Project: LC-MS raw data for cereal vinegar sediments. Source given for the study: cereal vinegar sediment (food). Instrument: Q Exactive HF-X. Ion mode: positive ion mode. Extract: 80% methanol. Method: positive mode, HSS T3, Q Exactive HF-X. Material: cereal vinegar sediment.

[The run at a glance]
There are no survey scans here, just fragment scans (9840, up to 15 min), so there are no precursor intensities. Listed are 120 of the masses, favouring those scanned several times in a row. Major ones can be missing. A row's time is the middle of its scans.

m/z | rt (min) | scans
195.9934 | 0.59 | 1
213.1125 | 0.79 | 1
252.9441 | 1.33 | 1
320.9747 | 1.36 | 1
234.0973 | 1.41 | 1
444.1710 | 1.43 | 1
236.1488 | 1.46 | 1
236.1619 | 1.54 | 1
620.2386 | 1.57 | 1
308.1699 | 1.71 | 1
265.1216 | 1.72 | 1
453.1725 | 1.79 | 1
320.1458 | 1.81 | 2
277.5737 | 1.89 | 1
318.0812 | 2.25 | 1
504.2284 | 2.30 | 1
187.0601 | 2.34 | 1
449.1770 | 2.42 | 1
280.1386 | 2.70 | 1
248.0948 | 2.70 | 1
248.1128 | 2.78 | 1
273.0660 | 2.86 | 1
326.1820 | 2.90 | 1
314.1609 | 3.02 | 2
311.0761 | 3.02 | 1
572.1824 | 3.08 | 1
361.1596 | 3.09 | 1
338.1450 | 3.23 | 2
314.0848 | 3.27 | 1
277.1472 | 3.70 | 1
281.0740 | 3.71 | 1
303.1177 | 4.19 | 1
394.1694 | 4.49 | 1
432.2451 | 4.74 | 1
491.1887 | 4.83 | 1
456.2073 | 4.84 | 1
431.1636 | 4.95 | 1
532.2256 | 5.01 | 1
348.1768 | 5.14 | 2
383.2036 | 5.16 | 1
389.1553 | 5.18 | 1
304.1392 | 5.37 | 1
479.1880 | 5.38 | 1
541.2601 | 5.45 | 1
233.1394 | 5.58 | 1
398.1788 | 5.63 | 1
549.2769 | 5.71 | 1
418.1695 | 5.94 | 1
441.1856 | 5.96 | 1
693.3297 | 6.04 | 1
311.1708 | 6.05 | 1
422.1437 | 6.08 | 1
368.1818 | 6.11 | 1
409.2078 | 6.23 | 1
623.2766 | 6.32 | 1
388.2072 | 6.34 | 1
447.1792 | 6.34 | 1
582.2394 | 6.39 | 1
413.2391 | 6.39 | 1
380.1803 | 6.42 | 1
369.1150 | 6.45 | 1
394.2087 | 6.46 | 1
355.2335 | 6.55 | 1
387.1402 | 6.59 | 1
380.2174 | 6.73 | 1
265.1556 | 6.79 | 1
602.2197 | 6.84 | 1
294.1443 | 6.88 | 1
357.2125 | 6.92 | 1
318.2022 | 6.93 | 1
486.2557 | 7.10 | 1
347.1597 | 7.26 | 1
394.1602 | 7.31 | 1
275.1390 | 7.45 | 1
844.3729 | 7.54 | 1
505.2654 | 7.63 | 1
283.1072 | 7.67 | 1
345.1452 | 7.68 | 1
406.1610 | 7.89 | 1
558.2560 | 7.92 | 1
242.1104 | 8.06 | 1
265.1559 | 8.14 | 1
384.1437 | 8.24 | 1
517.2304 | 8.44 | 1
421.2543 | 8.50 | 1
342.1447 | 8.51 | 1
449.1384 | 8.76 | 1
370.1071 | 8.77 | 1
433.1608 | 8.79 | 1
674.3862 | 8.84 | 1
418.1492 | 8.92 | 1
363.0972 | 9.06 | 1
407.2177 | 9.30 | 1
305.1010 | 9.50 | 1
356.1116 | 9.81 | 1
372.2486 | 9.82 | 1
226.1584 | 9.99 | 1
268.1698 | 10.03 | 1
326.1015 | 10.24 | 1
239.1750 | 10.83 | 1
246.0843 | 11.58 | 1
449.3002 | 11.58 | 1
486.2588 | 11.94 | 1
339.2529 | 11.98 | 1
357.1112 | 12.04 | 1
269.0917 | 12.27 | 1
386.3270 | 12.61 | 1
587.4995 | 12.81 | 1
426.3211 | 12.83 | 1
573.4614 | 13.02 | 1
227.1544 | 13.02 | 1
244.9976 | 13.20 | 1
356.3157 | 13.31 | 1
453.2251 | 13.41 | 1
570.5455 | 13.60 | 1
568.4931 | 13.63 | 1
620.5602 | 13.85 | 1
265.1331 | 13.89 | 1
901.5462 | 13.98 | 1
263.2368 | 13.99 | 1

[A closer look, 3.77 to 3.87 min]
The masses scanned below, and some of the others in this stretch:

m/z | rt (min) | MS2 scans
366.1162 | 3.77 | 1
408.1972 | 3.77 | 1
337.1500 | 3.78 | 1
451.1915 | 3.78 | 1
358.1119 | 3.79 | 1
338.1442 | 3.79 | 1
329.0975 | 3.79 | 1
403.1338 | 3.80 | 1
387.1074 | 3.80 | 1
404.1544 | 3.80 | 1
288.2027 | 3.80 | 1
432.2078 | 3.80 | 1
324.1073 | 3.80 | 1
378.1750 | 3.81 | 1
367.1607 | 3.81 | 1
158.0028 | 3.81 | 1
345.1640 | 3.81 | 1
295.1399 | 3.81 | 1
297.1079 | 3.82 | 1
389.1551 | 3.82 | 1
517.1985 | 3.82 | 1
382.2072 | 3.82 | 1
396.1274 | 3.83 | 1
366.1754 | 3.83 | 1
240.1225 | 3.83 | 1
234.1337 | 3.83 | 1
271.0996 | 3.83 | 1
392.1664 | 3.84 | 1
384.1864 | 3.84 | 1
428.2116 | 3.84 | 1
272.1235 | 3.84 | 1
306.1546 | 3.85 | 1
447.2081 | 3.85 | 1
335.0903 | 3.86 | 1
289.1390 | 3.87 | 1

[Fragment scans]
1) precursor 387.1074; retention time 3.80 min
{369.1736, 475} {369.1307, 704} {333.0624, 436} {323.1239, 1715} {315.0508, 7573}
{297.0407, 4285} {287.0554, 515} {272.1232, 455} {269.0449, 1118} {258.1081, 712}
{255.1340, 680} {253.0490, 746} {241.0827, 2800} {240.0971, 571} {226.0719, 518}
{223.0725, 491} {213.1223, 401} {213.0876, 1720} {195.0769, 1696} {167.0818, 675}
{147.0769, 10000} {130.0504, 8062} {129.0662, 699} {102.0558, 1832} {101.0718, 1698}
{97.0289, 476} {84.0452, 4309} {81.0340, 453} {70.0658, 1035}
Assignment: Fragments with one fitting formula: 147.0769 C5H11N2O3+, 130.0504 C5H8NO3+, 129.0662 C5H9N2O2+, 102.0558 C4H8NO2+, 101.0718 C4H9N2O+, 84.0452 C4H6NO+, 70.0658 C4H8N+. Commonly read as 84.0452 (glutamate or glutamine fragment), though other structures fit.

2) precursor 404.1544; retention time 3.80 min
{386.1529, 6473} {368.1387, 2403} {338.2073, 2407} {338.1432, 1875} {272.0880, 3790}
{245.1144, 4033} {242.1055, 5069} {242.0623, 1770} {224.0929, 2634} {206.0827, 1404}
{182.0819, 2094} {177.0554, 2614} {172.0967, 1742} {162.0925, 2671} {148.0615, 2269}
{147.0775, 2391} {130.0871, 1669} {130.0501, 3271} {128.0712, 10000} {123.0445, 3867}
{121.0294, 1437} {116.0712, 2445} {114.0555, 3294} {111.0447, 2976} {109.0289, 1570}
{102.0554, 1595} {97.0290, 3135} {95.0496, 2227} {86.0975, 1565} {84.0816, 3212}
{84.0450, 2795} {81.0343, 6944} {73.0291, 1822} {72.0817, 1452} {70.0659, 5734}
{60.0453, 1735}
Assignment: Precursor loses C6H12O6 to 224.0929. Fragments with one fitting formula: 148.0615 C5H10NO4+, 147.0775 C5H11N2O3+, 130.0871 C6H12NO2+, 130.0501 C5H8NO3+, 128.0712 C6H10NO2+, 123.0445 C7H7O2+, 116.0712 C5H10NO2+, 114.0555 C5H8NO2+, 111.0447 C6H7O2+, 109.0289 C6H5O2+, 102.0554 C4H8NO2+, 97.0290 C5H5O2+, 95.0496 C6H7O+, 84.0816 C5H10N+, 84.0450 C4H6NO+, 81.0343 C5H5O+, 73.0291 C3H5O2+, 72.0817 C4H10N+, 70.0659 C4H8N+. Commonly read as 84.0816 (lysine or pipecolate immonium), 84.0450 (glutamate or glutamine fragment), 70.0659 (proline immonium), though other structures fit.

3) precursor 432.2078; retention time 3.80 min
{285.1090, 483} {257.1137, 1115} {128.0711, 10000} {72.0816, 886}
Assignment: Fragments with one fitting formula: 128.0711 C6H10NO2+, 72.0816 C4H10N+.

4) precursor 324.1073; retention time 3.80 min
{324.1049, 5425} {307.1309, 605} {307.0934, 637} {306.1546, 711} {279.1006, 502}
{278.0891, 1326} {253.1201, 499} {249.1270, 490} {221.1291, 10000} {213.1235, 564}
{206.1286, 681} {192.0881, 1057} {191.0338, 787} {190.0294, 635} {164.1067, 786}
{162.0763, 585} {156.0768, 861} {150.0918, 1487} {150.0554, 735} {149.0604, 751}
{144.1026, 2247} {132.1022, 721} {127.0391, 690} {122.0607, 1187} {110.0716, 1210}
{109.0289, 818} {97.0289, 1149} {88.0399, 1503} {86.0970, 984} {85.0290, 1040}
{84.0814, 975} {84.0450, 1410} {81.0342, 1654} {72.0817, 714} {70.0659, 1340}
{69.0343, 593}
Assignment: Fragments with one fitting formula: 150.0918 C9H12NO+, 144.1026 C7H14NO2+, 132.1022 C6H14NO2+, 127.0391 C6H7O3+, 122.0607 C7H8NO+, 110.0716 C5H8N3+, 109.0289 C6H5O2+, 97.0289 C5H5O2+, 88.0399 C3H6NO2+, 86.0970 C5H12N+, 85.0290 C4H5O2+, 84.0814 C5H10N+, 84.0450 C4H6NO+, 81.0342 C5H5O+, 70.0659 C4H8N+, 69.0343 C4H5O+.

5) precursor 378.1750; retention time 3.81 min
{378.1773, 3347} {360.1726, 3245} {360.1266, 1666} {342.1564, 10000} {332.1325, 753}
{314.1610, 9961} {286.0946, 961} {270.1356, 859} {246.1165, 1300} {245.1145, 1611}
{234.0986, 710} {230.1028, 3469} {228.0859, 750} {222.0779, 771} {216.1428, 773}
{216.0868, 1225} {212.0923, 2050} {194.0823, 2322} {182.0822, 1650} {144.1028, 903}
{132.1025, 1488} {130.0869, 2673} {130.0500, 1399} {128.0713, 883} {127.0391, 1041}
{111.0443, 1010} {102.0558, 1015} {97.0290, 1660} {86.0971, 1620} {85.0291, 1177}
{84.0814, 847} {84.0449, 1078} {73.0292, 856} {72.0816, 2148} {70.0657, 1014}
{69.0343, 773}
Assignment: Tentative composition C16H28NO9+. Confidence 0.72.
Peak formulas, by exact mass: 378.1773 C16H28NO9+ (precursor); 342.1564 C16H24NO7+ loss of 2 H2O; 314.1610 C15H24NO6+ loss of CH2O2 + H2O; 270.1356 C13H20NO5+; 234.0986 C9H16NO6+; 230.1028 C10H16NO5+; 216.0868 C9H14NO5+; 212.0923 C10H14NO4+; 194.0823 C10H12NO3+; 182.0822 C9H12NO3+; 144.1028 C7H14NO2+; 132.1025 C6H14NO2+; 130.0869 C6H12NO2+; 130.0500 C5H8NO3+; 128.0713 C6H10NO2+; 127.0391 C6H7O3+; 111.0443 C6H7O2+; 102.0558 C4H8NO2+; 97.0290 C5H5O2+; 86.0971 C5H12N+; 85.0291 C4H5O2+; 84.0814 C5H10N+; 84.0449 C4H6NO+; 73.0292 C3H5O2+; 72.0816 C4H10N+; 70.0657 C4H8N+; 69.0343 C4H5O+

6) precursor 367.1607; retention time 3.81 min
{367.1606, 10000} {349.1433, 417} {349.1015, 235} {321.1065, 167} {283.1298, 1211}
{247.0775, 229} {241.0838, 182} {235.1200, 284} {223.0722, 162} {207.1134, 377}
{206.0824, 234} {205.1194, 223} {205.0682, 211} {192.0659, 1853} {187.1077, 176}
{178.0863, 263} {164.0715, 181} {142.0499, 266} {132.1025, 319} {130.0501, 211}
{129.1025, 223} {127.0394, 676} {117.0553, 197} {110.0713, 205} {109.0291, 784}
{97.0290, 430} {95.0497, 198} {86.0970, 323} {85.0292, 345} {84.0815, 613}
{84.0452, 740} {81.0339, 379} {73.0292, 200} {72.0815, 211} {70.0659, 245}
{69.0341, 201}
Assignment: Precursor loses C5H8O4 to 235.1200. Fragments with one fitting formula: 132.1025 C6H14NO2+, 130.0501 C5H8NO3+, 129.1025 C6H13N2O+, 127.0394 C6H7O3+, 117.0553 C5H9O3+, 110.0713 C5H8N3+, 109.0291 C6H5O2+, 97.0290 C5H5O2+, 95.0497 C6H7O+, 86.0970 C5H12N+, 85.0292 C4H5O2+, 84.0815 C5H10N+, 84.0452 C4H6NO+, 81.0339 C5H5O+, 73.0292 C3H5O2+, 72.0815 C4H10N+, 70.0659 C4H8N+, 69.0341 C4H5O+. Commonly read as 86.0970 (leucine or isoleucine immonium), 84.0815 (lysine or pipecolate immonium), 84.0452 (glutamate or glutamine fragment), though other structures fit. Formula candidates: C16H23N4O6+, score 0.29.

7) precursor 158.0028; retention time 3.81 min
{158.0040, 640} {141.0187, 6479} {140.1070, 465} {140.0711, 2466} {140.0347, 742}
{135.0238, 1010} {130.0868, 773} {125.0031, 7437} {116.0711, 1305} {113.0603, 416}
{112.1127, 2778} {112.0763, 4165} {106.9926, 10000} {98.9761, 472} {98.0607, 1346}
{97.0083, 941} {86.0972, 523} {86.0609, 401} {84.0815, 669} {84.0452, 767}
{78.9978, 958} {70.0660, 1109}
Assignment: No annotation.

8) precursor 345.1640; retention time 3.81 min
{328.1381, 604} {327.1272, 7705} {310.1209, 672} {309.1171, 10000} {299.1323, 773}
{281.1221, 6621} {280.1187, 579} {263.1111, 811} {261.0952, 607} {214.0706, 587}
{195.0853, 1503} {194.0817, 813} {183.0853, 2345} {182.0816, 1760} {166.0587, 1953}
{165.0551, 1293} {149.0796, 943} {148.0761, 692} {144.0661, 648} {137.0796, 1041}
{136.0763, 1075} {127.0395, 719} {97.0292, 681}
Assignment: Fragments with one fitting formula: 144.0661 C6H10NO3+, 136.0763 C8H10NO+, 127.0395 C6H7O3+, 97.0292 C5H5O2+.

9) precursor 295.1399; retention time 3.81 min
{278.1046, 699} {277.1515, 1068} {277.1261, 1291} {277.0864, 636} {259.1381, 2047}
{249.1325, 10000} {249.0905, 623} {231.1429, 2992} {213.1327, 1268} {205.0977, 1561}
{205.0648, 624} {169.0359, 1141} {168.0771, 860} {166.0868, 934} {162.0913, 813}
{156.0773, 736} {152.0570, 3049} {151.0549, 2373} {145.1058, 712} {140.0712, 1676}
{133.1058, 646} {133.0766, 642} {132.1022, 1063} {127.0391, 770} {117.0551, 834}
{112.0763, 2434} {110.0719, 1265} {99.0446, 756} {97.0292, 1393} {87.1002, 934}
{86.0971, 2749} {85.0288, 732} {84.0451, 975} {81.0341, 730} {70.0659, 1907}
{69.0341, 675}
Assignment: Fragments with one fitting formula: 168.0771 C7H10N3O2+, 156.0773 C6H10N3O2+, 140.0712 C7H10NO2+, 133.0766 C8H9N2+, 132.1022 C6H14NO2+, 117.0551 C5H9O3+, 112.0763 C6H10NO+, 110.0719 C5H8N3+, 99.0446 C5H7O2+, 86.0971 C5H12N+, 85.0288 C4H5O2+, 84.0451 C4H6NO+, 81.0341 C5H5O+, 70.0659 C4H8N+, 69.0341 C4H5O+. Commonly read as 86.0971 (leucine or isoleucine immonium), 70.0659 (proline immonium), though other structures fit.

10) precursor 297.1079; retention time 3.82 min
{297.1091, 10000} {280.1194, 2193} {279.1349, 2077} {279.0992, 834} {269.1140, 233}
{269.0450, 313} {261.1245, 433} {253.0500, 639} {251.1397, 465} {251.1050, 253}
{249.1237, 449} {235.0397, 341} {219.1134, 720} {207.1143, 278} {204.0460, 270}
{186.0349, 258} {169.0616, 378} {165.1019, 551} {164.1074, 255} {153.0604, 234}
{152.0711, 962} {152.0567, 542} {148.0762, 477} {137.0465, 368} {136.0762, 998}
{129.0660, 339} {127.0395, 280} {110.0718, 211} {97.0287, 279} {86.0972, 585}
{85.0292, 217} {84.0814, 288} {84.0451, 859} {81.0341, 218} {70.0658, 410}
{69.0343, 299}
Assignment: Tentative composition C13H17N2O6+. The call may need more than this one scan. Confidence 0.67.
Peak formulas, by exact mass: 297.1091 C13H17N2O6+ (precursor); 279.0992 C13H15N2O5+ loss of H2O; 269.1140 C12H17N2O5+ loss of CO; 219.1134 C12H15N2O2+ loss of CH2O4; 207.1143 C11H15N2O2+ loss of C2H2O4; 169.0616 C7H9N2O3+; 164.1074 C10H14NO+; 152.0711 C8H10NO2+; 152.0567 C4H10NO5+; 148.0762 C9H10NO+; 136.0762 C8H10NO+; 129.0660 C5H9N2O2+; 127.0395 C6H7O3+; 97.0287 C5H5O2+; 86.0972 C5H12N+; 85.0292 C4H5O2+; 84.0814 C5H10N+; 84.0451 C4H6NO+; 81.0341 C5H5O+; 70.0658 C4H8N+; 69.0343 C4H5O+

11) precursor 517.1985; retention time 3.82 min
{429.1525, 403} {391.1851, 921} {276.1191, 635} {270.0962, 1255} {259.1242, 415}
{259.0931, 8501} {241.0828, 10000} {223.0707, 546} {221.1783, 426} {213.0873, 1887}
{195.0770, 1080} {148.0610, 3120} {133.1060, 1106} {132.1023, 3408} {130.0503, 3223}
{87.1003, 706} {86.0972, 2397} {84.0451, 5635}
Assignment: Fragments with one fitting formula: 148.0610 C5H10NO4+, 132.1023 C6H14NO2+, 130.0503 C5H8NO3+, 86.0972 C5H12N+, 84.0451 C4H6NO+. Commonly read as 86.0972 (leucine or isoleucine immonium), 84.0451 (glutamate or glutamine fragment), though other structures fit.

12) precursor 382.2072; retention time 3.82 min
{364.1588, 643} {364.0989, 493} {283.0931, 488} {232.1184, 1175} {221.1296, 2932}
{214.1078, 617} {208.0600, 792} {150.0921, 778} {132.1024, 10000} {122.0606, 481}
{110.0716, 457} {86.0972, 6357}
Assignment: Fragments with one fitting formula: 150.0921 C9H12NO+, 132.1024 C6H14NO2+, 86.0972 C5H12N+. Commonly read as 86.0972 (leucine or isoleucine immonium), though other structures fit.

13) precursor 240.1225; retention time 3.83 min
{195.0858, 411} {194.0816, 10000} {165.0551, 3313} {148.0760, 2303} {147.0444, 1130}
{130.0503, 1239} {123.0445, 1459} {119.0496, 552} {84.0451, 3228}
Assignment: Tentatively 3-(4-hydroxyphenyl)-2-(2-hydroxypropylamino)propanoic acid, CC(O)CNC(Cc1ccc(O)cc1)C(=O)O or a related isomer (C12H17NO4, [M+H]+). Confidence 0.69. Likely class: Carboxylic acids and derivatives.
Possible structures for C12H17NO4 [M+H]+ (probability): 0.26 3-(4-hydroxyphenyl)-2-(2-hydroxypropylamino)propanoic acid, CC(O)CNC(Cc1ccc(O)cc1)C(=O)O; 0.21 CC(CO)NC(Cc1ccc(O)cc1)C(=O)O; 0.06 3-(4-hydroxyphenyl)-2-(3-hydroxypropylamino)propanoic acid, O=C(O)C(Cc1ccc(O)cc1)NCCCO; 0.47 other
Peak formulas, by exact mass: 194.0816 C10H12NO3+ loss of C2H6O; 165.0551 C9H9O3+ loss of C3H9NO; 148.0760 C9H10NO+ loss of C3H8O3; 147.0444 C9H7O2+; 130.0503 C5H8NO3+; 123.0445 C7H7O2+; 119.0496 C8H7O+; 84.0451 C4H6NO+

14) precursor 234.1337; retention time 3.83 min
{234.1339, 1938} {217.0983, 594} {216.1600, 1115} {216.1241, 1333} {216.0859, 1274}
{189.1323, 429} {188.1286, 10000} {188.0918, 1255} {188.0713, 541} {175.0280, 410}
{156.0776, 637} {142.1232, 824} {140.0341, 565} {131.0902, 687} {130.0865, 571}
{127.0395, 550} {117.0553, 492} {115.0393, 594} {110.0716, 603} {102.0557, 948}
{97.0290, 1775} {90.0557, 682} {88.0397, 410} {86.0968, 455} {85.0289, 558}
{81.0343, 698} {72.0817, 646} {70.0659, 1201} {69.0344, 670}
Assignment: Likely formula C10H19NO5 ([M+H]+, ion C10H20NO5+). Confidence 0.97.
Peak formulas, by exact mass: 234.1339 C10H20NO5+ (precursor); 216.1241 C10H18NO4+ loss of H2O; 188.1286 C9H18NO3+ loss of CH2O2; 188.0918 C8H14NO4+ loss of C2H6O; 142.1232 C8H16NO+ loss of C2H4O4; 130.0865 C6H12NO2+; 127.0395 C6H7O3+; 117.0553 C5H9O3+; 115.0393 C5H7O3+; 102.0557 C4H8NO2+; 97.0290 C5H5O2+; 90.0557 C3H8NO2+; 88.0397 C3H6NO2+; 86.0968 C5H12N+; 85.0289 C4H5O2+; 81.0343 C5H5O+; 72.0817 C4H10N+; 70.0659 C4H8N+; 69.0344 C4H5O+

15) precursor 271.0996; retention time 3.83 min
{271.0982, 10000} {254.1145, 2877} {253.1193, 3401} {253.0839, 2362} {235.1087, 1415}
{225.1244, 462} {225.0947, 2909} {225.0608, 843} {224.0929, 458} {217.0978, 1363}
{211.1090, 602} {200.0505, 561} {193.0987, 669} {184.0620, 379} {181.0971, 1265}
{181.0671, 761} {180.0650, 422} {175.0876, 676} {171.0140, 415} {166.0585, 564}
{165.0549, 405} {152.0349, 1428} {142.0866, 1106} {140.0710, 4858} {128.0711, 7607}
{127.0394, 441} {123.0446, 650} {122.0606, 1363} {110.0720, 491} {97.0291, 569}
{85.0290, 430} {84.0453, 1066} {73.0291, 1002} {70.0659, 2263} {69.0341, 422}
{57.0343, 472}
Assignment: Precursor loses CH2O2 to 225.0947. Fragments with one fitting formula: 127.0394 C6H7O3+, 123.0446 C7H7O2+, 110.0720 C5H8N3+, 97.0291 C5H5O2+, 85.0290 C4H5O2+, 73.0291 C3H5O2+, 70.0659 C4H8N+, 69.0341 C4H5O+. Commonly read as 70.0659 (proline immonium), though other structures fit.

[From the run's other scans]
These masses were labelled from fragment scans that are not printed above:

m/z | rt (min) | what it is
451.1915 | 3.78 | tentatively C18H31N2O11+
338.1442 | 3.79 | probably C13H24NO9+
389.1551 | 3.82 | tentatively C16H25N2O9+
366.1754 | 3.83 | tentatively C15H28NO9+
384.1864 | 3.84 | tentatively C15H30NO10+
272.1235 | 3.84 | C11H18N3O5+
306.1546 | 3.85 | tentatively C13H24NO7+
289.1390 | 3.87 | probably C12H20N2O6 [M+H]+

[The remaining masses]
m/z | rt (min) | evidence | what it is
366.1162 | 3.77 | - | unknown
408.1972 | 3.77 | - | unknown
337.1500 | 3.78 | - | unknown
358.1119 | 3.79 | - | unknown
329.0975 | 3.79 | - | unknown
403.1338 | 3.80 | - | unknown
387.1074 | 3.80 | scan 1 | unknown
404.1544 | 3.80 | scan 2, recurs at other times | unknown (perhaps background, or a peak's tail)
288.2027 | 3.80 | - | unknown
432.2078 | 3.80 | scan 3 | unknown
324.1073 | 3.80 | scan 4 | unknown
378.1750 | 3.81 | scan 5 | tentatively C16H28NO9+
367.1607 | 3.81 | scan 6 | unknown
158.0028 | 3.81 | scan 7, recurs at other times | unknown (perhaps background, or a peak's tail)
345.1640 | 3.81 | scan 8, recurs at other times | unknown (perhaps background, or a peak's tail)
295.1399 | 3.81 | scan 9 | unknown
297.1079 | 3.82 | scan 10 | tentatively C13H17N2O6+
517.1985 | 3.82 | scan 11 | unknown
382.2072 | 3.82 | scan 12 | unknown
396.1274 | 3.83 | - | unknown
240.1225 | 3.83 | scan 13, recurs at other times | tentatively 3-(4-hydroxyphenyl)-2-(2-hydroxypropylamino)propanoic acid or an isomer, C12H17NO4 [M+H]+ (perhaps background, or a peak's tail)
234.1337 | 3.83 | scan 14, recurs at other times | probably C10H19NO5 [M+H]+ (perhaps background, or a peak's tail)
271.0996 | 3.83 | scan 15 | unknown
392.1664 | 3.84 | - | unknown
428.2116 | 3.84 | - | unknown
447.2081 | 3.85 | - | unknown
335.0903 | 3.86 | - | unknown